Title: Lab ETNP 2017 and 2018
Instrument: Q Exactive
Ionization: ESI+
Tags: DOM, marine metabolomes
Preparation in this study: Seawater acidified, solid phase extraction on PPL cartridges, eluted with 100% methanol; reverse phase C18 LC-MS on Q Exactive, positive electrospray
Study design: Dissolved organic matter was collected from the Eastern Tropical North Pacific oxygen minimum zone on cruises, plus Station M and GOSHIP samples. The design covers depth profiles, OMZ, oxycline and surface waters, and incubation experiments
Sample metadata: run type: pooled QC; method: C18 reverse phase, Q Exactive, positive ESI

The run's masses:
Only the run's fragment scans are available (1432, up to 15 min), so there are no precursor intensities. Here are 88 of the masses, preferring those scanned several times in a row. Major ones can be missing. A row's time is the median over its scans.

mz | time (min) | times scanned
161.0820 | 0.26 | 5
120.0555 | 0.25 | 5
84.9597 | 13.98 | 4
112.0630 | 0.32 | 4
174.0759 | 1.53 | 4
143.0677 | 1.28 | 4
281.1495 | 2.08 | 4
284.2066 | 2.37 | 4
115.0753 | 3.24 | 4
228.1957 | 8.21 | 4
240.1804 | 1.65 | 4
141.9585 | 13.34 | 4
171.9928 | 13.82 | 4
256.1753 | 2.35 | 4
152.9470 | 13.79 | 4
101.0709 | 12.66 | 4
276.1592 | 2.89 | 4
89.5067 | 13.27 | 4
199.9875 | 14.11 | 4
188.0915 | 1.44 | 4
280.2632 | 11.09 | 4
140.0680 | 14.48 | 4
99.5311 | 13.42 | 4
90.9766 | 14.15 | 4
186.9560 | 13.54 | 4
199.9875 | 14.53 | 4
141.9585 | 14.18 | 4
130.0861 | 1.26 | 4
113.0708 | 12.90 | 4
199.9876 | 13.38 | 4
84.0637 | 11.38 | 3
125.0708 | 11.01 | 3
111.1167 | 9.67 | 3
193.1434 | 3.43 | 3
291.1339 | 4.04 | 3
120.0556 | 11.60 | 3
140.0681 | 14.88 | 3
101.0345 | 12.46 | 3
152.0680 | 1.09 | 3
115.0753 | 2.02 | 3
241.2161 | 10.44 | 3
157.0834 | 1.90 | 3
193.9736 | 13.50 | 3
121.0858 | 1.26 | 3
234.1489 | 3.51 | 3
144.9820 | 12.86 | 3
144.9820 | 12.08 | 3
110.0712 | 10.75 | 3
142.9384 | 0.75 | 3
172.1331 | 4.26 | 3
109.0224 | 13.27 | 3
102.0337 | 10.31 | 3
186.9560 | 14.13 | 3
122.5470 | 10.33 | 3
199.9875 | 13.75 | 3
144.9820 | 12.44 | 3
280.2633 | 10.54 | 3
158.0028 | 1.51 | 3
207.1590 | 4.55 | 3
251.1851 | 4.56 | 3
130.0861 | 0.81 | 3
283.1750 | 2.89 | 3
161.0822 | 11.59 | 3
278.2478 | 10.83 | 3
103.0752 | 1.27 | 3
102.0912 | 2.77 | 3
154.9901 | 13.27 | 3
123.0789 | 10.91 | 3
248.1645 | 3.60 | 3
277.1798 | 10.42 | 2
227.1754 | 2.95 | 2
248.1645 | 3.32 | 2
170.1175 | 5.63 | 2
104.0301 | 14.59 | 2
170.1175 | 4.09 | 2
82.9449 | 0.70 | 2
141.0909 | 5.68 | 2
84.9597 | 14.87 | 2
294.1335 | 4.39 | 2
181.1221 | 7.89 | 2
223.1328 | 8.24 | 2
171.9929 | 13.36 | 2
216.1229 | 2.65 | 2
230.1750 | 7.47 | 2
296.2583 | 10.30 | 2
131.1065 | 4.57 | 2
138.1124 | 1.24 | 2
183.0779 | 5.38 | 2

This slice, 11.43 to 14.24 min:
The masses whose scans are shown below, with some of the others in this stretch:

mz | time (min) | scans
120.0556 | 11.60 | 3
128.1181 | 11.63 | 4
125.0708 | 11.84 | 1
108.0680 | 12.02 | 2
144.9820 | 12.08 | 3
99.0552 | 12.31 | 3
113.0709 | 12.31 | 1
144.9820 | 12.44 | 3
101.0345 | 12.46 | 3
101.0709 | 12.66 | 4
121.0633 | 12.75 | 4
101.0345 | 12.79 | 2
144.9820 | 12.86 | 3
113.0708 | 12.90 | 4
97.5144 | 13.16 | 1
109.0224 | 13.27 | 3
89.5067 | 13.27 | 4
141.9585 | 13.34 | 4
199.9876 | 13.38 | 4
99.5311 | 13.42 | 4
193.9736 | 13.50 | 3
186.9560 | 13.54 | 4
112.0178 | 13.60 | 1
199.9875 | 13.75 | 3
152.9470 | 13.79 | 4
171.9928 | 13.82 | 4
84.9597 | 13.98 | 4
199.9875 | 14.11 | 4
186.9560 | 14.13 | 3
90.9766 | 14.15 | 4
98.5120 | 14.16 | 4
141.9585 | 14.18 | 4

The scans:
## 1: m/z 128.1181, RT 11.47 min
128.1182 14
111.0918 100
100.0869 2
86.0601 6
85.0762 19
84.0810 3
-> Ion formula C6H14N3+; adduct and structure open.
Possible structures for C6H13N3 [M+H]+ (probability): (2-methyl-1,4,5,6-tetrahydropyrimidin-6-yl)methanamine, CC1=NCCC(CN)N1 (12%) | 3-(3-aminopropylamino)propanenitrile, N#CCCNCCCN (6%) | not listed (82%)
Fragment ions: 85.0762 = C4H9N2+ (C2H5N lost) | 111.0918 = C6H11N2+ (NH3 lost) | 128.1182 = C6H14N3+ (precursor)

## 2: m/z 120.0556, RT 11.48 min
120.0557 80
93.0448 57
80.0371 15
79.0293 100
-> Ion formula C6H6N3+; adduct and structure open.
Fragment ions: 79.0293 = C4H3N2+ (C2H3N lost) | 80.0371 = C4H4N2+• | 93.0448 = C5H5N2+ (HCN lost) | 120.0557 = C6H6N3+ (precursor)

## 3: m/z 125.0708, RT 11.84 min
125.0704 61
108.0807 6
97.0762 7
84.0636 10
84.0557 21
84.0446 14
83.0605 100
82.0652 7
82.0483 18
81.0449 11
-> Ion formula C6H9N2O+; adduct and structure open.
Fragment ions: 81.0449 = C4H5N2+ (C2H4O lost) | 82.0652 = C5H8N+ (HNCO lost) | 83.0605 = C4H7N2+ (C2H2O lost) | 84.0446 = C4H6NO+ (C2H3N lost) | 97.0762 = C5H9N2+ (CO lost) | 125.0704 = C6H9N2O+ (precursor)

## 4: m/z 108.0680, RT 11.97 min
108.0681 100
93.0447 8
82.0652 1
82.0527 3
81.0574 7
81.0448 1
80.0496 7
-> Precursor loses HCN to 81.0574. By mass alone: 93.0447 C5H5N2+, 81.0448 C4H5N2+, 80.0496 C5H6N+. No confident formula. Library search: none.

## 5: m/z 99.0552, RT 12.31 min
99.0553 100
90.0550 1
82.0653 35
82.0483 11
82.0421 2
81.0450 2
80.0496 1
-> Ion formula probably C4H7N2O+.

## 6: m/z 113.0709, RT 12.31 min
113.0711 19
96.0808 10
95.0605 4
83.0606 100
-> Ion formula C5H9N2O+; adduct and structure open.
Possible structures for C5H8N2O [M+H]+ (probability): 2H-pyrimidin-1-ylmethanol, OCN1C=CC=NC1 (24%) | N#CCCN1COC1 (in silico) (3%) | not listed (73%)
Fragment ions: 83.0606 = C4H7N2+ (CH2O lost) | 113.0711 = C5H9N2O+ (precursor)

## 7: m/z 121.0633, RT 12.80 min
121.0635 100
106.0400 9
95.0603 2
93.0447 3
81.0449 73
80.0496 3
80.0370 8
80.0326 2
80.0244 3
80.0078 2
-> By mass alone: 106.0400 C5H4N3+, 81.0449 C4H5N2+. No confident formula. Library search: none.

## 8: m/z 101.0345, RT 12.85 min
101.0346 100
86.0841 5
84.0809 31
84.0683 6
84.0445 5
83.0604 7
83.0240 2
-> Likely formula C3H4N2O2 ([M+H]+, ion C3H5N2O2+).

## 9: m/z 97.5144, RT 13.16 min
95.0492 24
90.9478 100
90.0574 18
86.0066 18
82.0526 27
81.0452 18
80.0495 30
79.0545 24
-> No confident formula. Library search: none.

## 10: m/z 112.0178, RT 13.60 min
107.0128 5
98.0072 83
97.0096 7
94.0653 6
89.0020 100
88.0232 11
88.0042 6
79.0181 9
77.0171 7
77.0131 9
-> No confident formula. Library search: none.

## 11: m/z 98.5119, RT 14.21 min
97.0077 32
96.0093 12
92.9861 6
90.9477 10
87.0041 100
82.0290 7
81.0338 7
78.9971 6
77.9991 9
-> No confident formula. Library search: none.

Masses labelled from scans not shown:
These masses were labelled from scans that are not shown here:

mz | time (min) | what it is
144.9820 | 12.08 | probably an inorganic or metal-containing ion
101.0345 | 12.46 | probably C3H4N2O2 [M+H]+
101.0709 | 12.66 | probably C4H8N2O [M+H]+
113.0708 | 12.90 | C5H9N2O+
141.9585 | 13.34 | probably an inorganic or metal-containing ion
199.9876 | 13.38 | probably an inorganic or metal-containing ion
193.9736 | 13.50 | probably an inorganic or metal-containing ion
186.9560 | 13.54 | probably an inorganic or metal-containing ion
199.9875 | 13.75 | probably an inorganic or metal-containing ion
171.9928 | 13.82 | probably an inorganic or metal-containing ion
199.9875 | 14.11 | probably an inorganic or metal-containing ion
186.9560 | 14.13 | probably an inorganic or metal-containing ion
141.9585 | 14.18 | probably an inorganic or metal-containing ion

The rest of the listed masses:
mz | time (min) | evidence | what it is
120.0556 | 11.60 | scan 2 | C6H6N3+
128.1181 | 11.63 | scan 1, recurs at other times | C6H14N3+ (perhaps background, or a peak's tail)
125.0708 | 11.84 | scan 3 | C6H9N2O+
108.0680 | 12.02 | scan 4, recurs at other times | unknown (perhaps background, or a peak's tail)
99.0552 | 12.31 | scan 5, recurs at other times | tentatively C4H7N2O+ (perhaps background, or a peak's tail)
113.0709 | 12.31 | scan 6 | C5H9N2O+
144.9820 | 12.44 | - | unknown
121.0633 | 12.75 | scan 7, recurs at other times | unknown (perhaps background, or a peak's tail)
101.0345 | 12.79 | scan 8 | probably C3H4N2O2 [M+H]+
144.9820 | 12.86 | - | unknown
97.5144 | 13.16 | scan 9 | unknown
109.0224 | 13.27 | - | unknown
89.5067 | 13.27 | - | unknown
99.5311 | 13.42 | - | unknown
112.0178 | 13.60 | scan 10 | unknown
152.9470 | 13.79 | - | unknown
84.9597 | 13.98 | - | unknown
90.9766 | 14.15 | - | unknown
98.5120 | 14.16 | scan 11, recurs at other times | unknown (perhaps background, or a peak's tail)